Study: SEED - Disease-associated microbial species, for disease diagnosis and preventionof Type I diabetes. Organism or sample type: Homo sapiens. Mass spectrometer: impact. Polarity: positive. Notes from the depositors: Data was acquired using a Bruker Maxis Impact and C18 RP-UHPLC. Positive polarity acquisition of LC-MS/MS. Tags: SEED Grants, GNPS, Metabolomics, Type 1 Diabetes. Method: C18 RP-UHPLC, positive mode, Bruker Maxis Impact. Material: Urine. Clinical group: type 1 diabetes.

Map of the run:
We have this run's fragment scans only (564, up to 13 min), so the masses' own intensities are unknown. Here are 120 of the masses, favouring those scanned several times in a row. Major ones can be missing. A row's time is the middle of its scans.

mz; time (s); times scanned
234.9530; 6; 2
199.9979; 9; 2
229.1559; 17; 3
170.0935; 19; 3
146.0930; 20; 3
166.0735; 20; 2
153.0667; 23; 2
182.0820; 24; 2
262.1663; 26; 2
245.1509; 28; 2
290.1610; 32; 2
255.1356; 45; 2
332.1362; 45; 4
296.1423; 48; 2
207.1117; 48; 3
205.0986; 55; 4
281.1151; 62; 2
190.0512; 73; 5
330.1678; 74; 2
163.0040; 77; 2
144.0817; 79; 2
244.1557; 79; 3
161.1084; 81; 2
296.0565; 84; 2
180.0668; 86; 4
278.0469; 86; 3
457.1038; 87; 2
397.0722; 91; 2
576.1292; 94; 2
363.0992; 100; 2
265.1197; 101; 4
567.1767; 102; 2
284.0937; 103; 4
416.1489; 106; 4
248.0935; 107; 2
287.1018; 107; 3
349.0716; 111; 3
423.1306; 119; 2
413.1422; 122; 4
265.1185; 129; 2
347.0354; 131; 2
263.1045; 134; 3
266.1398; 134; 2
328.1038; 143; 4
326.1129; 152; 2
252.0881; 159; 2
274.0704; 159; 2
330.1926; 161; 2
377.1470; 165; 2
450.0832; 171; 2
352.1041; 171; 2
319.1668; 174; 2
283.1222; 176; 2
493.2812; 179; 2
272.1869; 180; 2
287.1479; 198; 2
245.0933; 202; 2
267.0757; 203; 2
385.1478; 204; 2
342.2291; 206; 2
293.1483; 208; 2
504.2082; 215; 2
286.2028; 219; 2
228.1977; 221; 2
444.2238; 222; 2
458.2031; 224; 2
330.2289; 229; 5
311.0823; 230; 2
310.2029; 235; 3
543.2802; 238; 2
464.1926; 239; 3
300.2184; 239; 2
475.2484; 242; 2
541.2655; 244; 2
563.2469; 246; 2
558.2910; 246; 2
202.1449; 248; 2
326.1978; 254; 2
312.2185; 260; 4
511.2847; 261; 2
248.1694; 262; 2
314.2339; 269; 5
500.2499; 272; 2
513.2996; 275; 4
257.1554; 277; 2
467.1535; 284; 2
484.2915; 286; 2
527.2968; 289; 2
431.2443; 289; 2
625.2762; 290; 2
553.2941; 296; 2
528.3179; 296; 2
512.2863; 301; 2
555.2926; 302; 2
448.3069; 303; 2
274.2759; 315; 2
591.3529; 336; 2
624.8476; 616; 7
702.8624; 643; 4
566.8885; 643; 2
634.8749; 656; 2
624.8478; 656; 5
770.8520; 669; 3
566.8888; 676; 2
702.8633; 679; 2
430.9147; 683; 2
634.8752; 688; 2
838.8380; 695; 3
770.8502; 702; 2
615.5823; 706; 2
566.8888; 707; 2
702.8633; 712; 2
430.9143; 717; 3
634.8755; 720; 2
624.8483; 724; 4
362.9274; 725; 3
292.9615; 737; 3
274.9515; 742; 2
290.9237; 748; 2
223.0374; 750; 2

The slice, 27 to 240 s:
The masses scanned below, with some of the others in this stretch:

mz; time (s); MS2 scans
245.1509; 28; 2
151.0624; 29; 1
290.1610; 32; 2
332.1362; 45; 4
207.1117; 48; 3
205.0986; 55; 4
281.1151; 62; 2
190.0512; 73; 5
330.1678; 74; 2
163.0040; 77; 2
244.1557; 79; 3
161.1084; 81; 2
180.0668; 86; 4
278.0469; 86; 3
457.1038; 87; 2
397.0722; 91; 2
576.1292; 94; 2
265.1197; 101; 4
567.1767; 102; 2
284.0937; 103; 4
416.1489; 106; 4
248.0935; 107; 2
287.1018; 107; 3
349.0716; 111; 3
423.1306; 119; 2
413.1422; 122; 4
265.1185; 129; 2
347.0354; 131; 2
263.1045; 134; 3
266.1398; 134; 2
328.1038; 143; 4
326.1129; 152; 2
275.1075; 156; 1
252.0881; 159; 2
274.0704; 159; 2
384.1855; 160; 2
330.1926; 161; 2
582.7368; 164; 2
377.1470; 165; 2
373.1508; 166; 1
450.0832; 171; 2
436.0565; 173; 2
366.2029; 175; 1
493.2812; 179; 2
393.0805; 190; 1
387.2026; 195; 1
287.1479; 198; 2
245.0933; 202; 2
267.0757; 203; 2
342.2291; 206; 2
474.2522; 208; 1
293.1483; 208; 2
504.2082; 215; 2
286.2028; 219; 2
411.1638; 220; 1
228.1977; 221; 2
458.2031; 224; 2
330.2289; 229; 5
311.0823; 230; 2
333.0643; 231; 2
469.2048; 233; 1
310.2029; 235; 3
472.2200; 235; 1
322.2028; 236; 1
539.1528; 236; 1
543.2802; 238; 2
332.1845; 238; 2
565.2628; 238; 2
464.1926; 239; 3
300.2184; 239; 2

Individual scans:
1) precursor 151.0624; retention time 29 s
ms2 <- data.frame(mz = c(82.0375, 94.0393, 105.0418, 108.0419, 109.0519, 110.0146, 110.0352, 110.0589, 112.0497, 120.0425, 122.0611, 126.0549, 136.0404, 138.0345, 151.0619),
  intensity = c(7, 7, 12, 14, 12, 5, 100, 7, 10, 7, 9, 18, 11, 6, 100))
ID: Ion formula C6H7N4O+; adduct and structure open. A better scan would help confirm this.
Fragment ions: 109.0519: C4H5N4+ | 110.0352: C4H4N3O+ | 126.0549: C4H6N4O+• | 151.0619: precursor

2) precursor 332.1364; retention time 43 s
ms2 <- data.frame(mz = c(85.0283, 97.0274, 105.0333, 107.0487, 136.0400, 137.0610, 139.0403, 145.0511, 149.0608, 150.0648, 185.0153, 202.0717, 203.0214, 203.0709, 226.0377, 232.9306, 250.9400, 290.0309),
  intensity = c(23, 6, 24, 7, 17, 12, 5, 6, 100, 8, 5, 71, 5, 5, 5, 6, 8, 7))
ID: Small ions: 139.0403 C7H7O3+, 137.0610 C8H9O2+, 85.0283 C4H5O2+. No confident formula. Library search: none.

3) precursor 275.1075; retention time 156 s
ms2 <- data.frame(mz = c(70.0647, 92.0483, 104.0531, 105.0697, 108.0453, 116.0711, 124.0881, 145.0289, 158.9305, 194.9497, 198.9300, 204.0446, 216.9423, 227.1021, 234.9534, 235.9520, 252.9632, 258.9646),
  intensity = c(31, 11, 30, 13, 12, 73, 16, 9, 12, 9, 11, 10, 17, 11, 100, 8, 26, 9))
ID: Likely formula C11H18N2O4S ([M+H]+, ion C11H19N2O4S+).

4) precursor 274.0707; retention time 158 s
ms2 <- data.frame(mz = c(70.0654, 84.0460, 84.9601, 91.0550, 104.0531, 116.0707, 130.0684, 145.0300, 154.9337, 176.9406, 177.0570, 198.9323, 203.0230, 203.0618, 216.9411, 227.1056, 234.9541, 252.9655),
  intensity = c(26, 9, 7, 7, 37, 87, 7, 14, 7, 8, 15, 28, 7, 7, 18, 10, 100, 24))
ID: Reads as inorganic or metal-containing ion. A better scan would help confirm this.

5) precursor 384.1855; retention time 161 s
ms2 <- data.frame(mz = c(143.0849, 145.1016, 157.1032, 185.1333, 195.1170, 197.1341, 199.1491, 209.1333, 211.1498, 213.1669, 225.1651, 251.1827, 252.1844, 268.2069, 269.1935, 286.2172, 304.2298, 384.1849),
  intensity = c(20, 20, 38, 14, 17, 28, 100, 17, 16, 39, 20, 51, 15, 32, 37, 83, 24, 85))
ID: Likely formula C19H29NO5S ([M+H]+, ion C19H30NO5S+).
Fragment ions: 145.1016: C11H13+ | 185.1333: C14H17+ | 195.1170: C15H15+ | 197.1341: C15H17+ | 199.1491: C15H19+ | 209.1333: C16H17+ | 211.1498: C16H19+ | 225.1651: C17H21+ | 251.1827: C16H27S+ | 269.1935: C16H29OS+ | 286.2172: C19H28NO+ | 304.2298: C19H30NO2+ | 384.1849: precursor

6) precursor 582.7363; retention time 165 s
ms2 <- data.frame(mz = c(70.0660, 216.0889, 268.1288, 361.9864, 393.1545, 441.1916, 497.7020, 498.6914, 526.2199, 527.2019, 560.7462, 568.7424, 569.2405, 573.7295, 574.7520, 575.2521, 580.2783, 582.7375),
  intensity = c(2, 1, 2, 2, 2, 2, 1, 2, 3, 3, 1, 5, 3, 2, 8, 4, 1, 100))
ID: Small ions: 70.0660 C4H8N+. No confident formula. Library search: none.

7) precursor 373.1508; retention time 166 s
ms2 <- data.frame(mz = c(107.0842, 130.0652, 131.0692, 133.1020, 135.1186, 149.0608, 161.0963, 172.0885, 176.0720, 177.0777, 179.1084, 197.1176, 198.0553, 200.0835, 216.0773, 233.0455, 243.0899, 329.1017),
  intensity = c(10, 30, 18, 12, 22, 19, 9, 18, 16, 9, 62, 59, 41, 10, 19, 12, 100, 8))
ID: Best ion formula, uncertain: C17H25O9+. The call may need more than this one scan. Some main peaks are unassigned, so the spectrum may be mixed.

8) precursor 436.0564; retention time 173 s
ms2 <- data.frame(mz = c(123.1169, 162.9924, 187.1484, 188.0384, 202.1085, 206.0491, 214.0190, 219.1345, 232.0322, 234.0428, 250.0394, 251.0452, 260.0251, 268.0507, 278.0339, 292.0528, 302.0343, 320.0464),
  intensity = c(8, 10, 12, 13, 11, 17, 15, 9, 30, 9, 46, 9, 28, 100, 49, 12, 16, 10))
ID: Small ions: 123.1169 C9H15+. No confident formula. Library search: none.

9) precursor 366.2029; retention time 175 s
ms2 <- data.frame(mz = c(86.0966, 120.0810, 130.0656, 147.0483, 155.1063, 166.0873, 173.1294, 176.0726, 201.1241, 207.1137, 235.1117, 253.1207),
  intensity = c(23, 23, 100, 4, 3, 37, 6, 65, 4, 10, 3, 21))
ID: Tentatively Leu-Ser-Phe, CC(C)CC(N)C(=O)NC(CO)C(=O)NC(Cc1ccccc1)C(=O)O or a related isomer (C18H27N3O5, [M+H]+). Likely class: Polypeptides.
Fragment ions: 86.0966: C5H12N+ | 120.0810: C8H10N+ | 130.0656: C9H8N+ | 166.0873: C9H12NO2+ | 173.1294: C8H17N2O2+ | 201.1241: C9H17N2O3+ | 207.1137: C11H15N2O2+ | 253.1207: C12H17N2O4+
Structure candidates for C18H27N3O5 [M+H]+, most likely first: Leu-Ser-Phe, CC(C)CC(N)C(=O)NC(CO)C(=O)NC(Cc1ccccc1)C(=O)O, p=0.15 | Ile-Ser-Phe, CCC(C)C(N)C(=O)NC(CO)C(=O)NC(Cc1ccccc1)C(=O)O, p=0.07 | not listed, p=0.78

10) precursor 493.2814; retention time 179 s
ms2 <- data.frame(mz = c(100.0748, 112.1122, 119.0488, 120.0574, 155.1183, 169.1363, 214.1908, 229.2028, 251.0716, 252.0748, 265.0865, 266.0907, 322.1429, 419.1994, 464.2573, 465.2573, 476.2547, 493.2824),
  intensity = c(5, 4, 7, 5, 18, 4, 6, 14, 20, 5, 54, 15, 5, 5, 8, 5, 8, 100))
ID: Tentatively O=C1C2c3cc(ccc3OC2c2ccc(O)cc2)C2CC(O)=NCCCN1CCCCNCCCN2 or a related isomer (C28H36N4O4, [M+H]+).
Fragment ions: 112.1122: C7H14N+ | 155.1183: C8H15N2O+ | 229.2028: C11H25N4O+ | 251.0716: C16H11O3+ | 265.0865: C17H13O3+ | 419.1994: C25H27N2O4+ | 464.2573: C27H34N3O4+ | 476.2547: C28H34N3O4+ | 493.2824: precursor
Structure candidates for C28H36N4O4 [M+H]+, most likely first: O=C1C2c3cc(ccc3OC2c2ccc(O)cc2)C2CC(O)=NCCCN1CCCCNCCCN2, p=0.35 | O=C1CC2NCCCNCCCCN(CCCN1)C(=O)C=Cc1ccc(O)c(c1)Oc1ccc2cc1, p=0.12 | O=C1CC2NCCCNCCCCN(CCCN1)C(=O)C1c3c(cccc32)OC1c1ccc(O)cc1, p=0.11 | O=C1CC2NCCCCNCCCN(CCCN1)C(=O)C1c3cc2ccc3OC1c1ccc(O)cc1, p=0.06 | not listed, p=0.36

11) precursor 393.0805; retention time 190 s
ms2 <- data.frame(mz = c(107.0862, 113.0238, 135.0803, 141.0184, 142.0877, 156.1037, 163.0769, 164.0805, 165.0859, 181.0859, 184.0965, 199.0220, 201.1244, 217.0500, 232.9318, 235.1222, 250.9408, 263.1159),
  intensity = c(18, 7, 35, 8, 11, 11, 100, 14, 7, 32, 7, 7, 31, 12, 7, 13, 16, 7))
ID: Small ions: 142.0877 C7H12NO2+, 113.0238 C5H5O3+, 107.0862 C8H11+. No confident formula. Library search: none.

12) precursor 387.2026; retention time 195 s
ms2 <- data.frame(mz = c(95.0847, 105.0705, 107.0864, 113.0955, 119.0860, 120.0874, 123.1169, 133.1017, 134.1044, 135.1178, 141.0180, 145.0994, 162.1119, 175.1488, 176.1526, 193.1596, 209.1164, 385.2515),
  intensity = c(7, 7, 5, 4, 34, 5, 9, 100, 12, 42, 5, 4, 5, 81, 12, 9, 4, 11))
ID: Likely formula C19H30O8 ([M+H]+, ion C19H31O8+).
Fragment ions: 105.0705: C8H9+ | 107.0864: C8H11+ | 119.0860: C9H11+ | 123.1169: C9H15+ | 133.1017: C10H13+ | 135.1178: C10H15+ | 141.0180: C6H5O4+ | 175.1488: C13H19+ | 193.1596: C13H21O+

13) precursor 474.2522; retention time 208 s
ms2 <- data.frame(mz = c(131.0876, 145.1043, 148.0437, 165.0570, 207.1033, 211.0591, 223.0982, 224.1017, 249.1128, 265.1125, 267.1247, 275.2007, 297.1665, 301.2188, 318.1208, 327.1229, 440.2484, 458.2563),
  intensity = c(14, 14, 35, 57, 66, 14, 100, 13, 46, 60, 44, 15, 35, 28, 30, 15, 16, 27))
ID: Best ion formula, uncertain: C26H36NO7+.
Fragment ions: 207.1033: C12H15O3+ | 223.0982: C12H15O4+ | 249.1128: C14H17O4+ | 267.1247: C14H19O5+ | 275.2007: C18H27O2+ | 297.1665: C23H21+ | 301.2188: C20H29O2+ | 327.1229: C19H19O5+

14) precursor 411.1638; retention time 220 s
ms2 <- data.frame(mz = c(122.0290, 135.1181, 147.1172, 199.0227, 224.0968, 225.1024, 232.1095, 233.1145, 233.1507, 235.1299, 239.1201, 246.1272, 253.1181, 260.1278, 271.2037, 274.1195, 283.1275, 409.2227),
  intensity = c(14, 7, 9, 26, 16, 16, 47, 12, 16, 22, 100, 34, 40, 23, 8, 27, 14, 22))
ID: Best ion formula, uncertain: C18H28NaO9+. Another ion of the same compound would help confirm this. Some main peaks are unassigned, so the spectrum may be mixed.

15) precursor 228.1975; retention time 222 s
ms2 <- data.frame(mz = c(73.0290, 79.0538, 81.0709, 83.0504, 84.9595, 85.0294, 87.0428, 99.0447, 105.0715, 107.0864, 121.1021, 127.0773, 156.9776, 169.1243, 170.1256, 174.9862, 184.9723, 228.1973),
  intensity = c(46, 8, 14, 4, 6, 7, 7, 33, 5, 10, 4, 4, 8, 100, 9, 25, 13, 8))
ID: Best ion formula, uncertain: C13H26NO2+. The call may need more than this one scan. Some main peaks are unassigned, so the spectrum may be mixed.

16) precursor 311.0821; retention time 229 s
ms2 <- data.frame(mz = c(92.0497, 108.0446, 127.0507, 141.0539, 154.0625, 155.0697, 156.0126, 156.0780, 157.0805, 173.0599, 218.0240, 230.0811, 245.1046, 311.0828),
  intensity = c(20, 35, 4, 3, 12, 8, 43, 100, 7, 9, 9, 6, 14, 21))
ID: Likely Sulfadimethoxine, COc1cc(NS(=O)(=O)c2ccc(N)cc2)nc(OC)n1 (C12H14N4O4S, [M+H]+). Likely class: Benzene and substituted derivatives.
Fragment ions: 92.0497: C6H6N+ (*c1ccc(N)cc1) | 108.0446: C6H6NO+ | 154.0625: C6H8N3O2+ (*Nc1cc(OC)nc(OC)n1) | 156.0126: C6H6NO2S+ (*S(=O)(=O)c1ccc(N)cc1) | 156.0780: C6H10N3O2+ (*Nc1cc(OC)nc(OC)n1) | 218.0240: C6H8N3O4S+ (*S(=O)(=O)Nc1cc(OC)nc(OC)n1) | 245.1046: C12H13N4O2+ | 311.0828: precursor
Structure candidates for C12H14N4O4S [M+H]+, most likely first: Sulfadimethoxine, COc1cc(NS(=O)(=O)c2ccc(N)cc2)nc(OC)n1, p=0.79 | sulphamoprine, COc1cc(OC)nc(NS(=O)(=O)c2ccc(N)cc2)n1, p=0.09 | Sulfadoxine, COc1ncnc(NS(=O)(=O)c2ccc(N)cc2)c1OC, p=0.05 | not listed, p=0.07

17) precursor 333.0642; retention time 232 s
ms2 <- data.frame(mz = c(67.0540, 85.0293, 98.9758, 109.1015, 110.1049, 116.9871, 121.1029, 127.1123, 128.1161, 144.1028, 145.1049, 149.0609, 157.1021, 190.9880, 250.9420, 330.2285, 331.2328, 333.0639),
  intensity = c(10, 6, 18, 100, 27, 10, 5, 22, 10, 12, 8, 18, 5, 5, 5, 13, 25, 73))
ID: Appears at about the same time as scan 16, and the two masses fit one molecule, C12H14N4O4S, as [M+H]+ there and [M+Na]+ here. Likely Sulfadimethoxine, COc1cc(NS(=O)(=O)c2ccc(N)cc2)nc(OC)n1 (C12H14N4O4S, [M+Na]+). Another ion of the same compound would help confirm this.
Fragment ions: 67.0540: C5H7+ | 85.0293: C4H5O2+ | 98.9758: H3O4S+ | 109.1015: C8H13+ | 149.0609: C9H9O2+ | 333.0639: precursor

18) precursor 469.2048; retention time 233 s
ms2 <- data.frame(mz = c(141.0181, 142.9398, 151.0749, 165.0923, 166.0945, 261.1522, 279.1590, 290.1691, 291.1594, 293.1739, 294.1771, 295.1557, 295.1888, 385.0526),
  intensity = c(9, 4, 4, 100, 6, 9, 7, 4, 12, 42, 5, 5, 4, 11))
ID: Best ion formula, uncertain: C21H34NaO10+.
Fragment ions: 141.0181: C6H5O4+ | 165.0923: C10H13O2+ | 293.1739: C15H26NaO4+ | 295.1557: C16H23O5+

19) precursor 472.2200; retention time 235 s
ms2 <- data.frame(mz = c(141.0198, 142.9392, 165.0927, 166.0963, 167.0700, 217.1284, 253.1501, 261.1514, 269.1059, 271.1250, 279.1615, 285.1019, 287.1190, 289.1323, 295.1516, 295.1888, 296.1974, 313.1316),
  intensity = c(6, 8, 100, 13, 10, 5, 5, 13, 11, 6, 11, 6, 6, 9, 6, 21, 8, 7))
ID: Likely alpha-CEHC glucuronide, Cc1c(C)c2c(c(C)c1OC1OC(C(=O)O)C(O)C(O)C1O)CCC(C)(CCC(=O)O)O2 or a close isomer (C22H30O10, [M+NH4]+). Likely class: Organooxygen compounds. A better scan would help confirm this.
Fragment ions: 141.0198: C6H5O4+ | 165.0927: C10H13O2+ | 261.1514: C19H19N+• | 279.1615: C16H23O4+
Structure candidates for C22H30O10 [M+NH4]+, most likely first: alpha-CEHC glucuronide, Cc1c(C)c2c(c(C)c1OC1OC(C(=O)O)C(O)C(O)C1O)CCC(C)(CCC(=O)O)O2, p=0.33 | not listed, p=0.67

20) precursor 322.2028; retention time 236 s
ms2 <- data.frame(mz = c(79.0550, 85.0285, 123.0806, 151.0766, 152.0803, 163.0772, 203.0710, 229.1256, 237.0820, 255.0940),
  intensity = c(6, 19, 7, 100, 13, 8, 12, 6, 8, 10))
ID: Best ion formula, uncertain: C18H28NO4+.
Fragment ions: 79.0550: C6H7+ | 85.0285: C4H5O2+ | 123.0806: C8H11O+ | 151.0766: C9H11O2+

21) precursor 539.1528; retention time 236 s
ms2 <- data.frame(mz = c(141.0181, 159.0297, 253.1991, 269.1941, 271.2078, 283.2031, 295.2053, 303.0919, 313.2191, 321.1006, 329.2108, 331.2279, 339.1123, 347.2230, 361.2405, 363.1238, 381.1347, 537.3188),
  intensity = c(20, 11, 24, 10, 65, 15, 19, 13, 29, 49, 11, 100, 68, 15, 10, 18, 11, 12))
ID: No confident formula. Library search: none.

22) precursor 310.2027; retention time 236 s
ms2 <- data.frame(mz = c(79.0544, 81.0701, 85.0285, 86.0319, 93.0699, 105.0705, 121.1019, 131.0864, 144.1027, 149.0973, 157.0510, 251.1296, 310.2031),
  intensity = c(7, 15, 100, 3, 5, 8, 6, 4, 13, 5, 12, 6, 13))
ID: Level 3: CAR 10:3 | C17H27NO4 | [M+H]+. Double-bond position and branching are not determined.
Fragment ions: 79.0544: C6H7+ | 81.0701: C6H9+ | 85.0285: C4H5O2+ | 93.0699: C7H9+ | 105.0705: C8H9+ | 121.1019: C9H13+ | 131.0864: C10H11+ | 144.1027: C7H14NO2+ | 149.0973: C10H13O+ | 157.0510: C7H9O4+ | 251.1296: C14H19O4+ | 310.2031: precursor

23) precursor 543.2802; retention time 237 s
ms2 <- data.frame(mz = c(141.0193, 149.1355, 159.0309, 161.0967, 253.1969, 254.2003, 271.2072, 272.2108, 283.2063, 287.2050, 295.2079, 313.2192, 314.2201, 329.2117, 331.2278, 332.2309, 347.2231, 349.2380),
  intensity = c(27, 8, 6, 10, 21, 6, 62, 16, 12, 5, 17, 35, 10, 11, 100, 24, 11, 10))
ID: Likely formula C27H42O11 ([M+H]+, ion C27H43O11+). Likely class: Steroids and steroid derivatives.
Fragment ions: 141.0193: C6H5O4+ | 161.0967: C11H13O+ | 253.1969: C19H25+ | 271.2072: C19H27O+ | 283.2063: C20H27O+ | 295.2079: C21H27O+ | 313.2192: C21H29O2+ | 329.2117: C21H29O3+ | 331.2278: C21H31O3+ | 347.2231: C21H31O4+ | 349.2380: C21H33O4+
Structure candidates for C27H42O11 [M+H]+, most likely first: CC12CCC(OC3OC(C(=O)O)C(O)C(O)C3O)CC1CCC1C2C(=O)CC2(C)C1CCC2(O)C(O)CO, p=0.23 | Cortolone-3-glucuronide, CC12CC(OC3OC(C(=O)O)C(O)C(O)C3O)CCC1CCC1C2C(=O)CC2(C)C1CCC2(O)C(O)CO, p=0.13 | CC12CCC(O)CC1CCC1C2C(O)CC2(C)C1CCC2(O)C(=O)COC1OC(C(=O)O)C(O)C(O)C1O, p=0.05 | not listed, p=0.59

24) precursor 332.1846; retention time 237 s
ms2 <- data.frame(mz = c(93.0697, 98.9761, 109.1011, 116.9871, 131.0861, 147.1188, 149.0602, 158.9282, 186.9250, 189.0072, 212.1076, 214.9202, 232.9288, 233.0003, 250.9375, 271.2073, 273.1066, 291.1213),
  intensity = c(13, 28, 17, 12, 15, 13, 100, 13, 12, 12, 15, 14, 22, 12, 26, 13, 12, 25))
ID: Appears at about the same time as scan 22, and together they fit one molecule, C17H27NO4, as [M+H]+ there and [M+Na]+ here. The ion is then C17H27NNaO4+.

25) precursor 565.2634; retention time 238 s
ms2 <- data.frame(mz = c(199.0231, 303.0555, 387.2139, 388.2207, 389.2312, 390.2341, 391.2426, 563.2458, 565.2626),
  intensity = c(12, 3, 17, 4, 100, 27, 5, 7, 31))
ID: Elutes with scan 23, and the two masses fit one molecule, C27H42O11, as [M+H]+ there and [M+Na]+ here. That would make the ion C27H42NaO11+.
Fragment ions: 199.0231: C6H8NaO6+ | 387.2139: C21H32NaO5+ | 389.2312: C21H34NaO5+ | 565.2626: precursor
Structure candidates for C27H42O11 [M+Na]+, most likely first: Cortolone-3-glucuronide, CC12CC(OC3OC(C(=O)O)C(O)C(O)C3O)CCC1CCC1C2C(=O)CC2(C)C1CCC2(O)C(O)CO, p=0.19 | CC12CCC(O)CC1CCC1C2C(O)CC2(C)C1CCC2(O)C(=O)COC1OC(C(=O)O)C(O)C(O)C1O, p=0.10 | CC12CCC(OC3OC(C(=O)O)C(O)C(O)C3O)CC1CCC1C2C(O)CC2(C)C1CCC2(O)C(=O)CO, p=0.07 | CC12CC(=O)C(OC3OC(C(=O)O)C(O)C(O)C3O)CC1CCC1C2C(O)CC2(C)C1CCC2(O)CCO, p=0.05 | not listed, p=0.59

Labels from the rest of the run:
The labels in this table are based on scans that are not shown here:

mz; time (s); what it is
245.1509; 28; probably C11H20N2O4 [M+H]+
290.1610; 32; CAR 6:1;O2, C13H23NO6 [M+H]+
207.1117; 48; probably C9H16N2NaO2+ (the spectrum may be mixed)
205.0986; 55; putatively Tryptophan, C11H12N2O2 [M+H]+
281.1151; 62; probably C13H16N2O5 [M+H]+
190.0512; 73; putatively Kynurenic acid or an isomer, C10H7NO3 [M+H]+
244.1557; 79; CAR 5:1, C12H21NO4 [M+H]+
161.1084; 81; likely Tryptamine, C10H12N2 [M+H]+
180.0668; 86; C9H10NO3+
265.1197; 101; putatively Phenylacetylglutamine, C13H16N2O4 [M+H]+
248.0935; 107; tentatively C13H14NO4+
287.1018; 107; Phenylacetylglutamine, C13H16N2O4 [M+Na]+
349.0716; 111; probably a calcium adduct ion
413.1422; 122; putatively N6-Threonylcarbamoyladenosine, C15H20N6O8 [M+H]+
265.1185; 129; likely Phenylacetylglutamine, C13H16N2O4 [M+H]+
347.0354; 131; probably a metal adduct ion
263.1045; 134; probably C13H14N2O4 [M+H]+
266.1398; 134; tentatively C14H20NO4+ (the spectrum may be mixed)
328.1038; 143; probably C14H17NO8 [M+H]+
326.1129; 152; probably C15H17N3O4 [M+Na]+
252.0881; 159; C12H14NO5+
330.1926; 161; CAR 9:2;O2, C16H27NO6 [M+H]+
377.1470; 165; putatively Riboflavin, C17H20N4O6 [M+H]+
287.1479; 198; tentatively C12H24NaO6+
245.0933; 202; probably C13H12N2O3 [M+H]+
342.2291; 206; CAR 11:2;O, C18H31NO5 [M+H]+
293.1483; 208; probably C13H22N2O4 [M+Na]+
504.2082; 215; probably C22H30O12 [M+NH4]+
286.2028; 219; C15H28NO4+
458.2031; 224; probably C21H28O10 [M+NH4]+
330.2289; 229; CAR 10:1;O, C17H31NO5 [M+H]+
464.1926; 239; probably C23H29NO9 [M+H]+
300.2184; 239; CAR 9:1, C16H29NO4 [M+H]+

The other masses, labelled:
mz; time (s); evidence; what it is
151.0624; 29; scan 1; probably C6H7N4O+
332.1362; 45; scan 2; unassigned
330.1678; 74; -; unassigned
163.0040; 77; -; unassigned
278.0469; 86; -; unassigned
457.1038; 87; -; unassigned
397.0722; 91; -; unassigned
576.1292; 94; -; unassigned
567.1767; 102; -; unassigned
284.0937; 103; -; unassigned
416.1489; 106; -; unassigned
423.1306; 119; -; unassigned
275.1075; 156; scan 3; probably C11H18N2O4S [M+H]+
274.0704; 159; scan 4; probably an inorganic or metal-containing ion
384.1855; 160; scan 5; probably C19H29NO5S [M+H]+
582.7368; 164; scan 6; unassigned
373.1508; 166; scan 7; tentatively C17H25O9+ (the spectrum may be mixed)
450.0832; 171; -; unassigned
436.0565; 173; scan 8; unassigned
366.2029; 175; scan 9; tentatively Leu-Ser-Phe or an isomer, C18H27N3O5 [M+H]+
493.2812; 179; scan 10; tentatively O=C1C2c3cc(ccc3OC2c2ccc(O)cc2)C2CC(O)=NCCCN1CCCCNCCCN2 or an isomer, C28H36N4O4 [M+H]+
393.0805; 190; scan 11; unassigned
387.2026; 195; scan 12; probably C19H30O8 [M+H]+
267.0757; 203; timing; probably [M+Na]+ of the molecule that gives 245.0933 (C13H12N2O3)
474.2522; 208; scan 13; tentatively C26H36NO7+
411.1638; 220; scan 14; tentatively C18H28NaO9+ (the spectrum may be mixed)
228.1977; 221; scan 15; tentatively C13H26NO2+ (the spectrum may be mixed)
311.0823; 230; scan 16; likely Sulfadimethoxine, C12H14N4O4S [M+H]+, often an added standard
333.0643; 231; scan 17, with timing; probably [M+Na]+ of the molecule that gives 311.0823 (likely Sulfadimethoxine), often an added standard
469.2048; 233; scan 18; tentatively C21H34NaO10+
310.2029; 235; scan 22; CAR 10:3, C17H27NO4 [M+H]+
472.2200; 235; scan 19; likely alpha-CEHC glucuronide or an isomer, C22H30O10 [M+NH4]+
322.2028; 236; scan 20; tentatively C18H28NO4+
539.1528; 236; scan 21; unassigned
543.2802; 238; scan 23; probably C27H42O11 [M+H]+
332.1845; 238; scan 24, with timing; probably [M+Na]+ of the molecule that gives 310.2029 (CAR 10:3)
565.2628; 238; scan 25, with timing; probably [M+Na]+ of the molecule that gives 543.2802 (C27H42O11)

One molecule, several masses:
- At 202 s, 2 masses probably come from one molecule, C13H12N2O3: 245.0933 [M+H]+ and 267.0757 [M+Na]+.
- At 230 s, 2 masses probably come from one molecule, likely Sulfadimethoxine (C12H14N4O4S), often an added standard: 311.0823 [M+H]+ and 333.0643 [M+Na]+.
- At 235 s, 2 masses probably come from one molecule, CAR 10:3 (C17H27NO4): 310.2029 [M+H]+ and 332.1845 [M+Na]+.
- At 238 s, 2 masses probably come from one molecule, C27H42O11: 543.2802 [M+H]+ and 565.2628 [M+Na]+.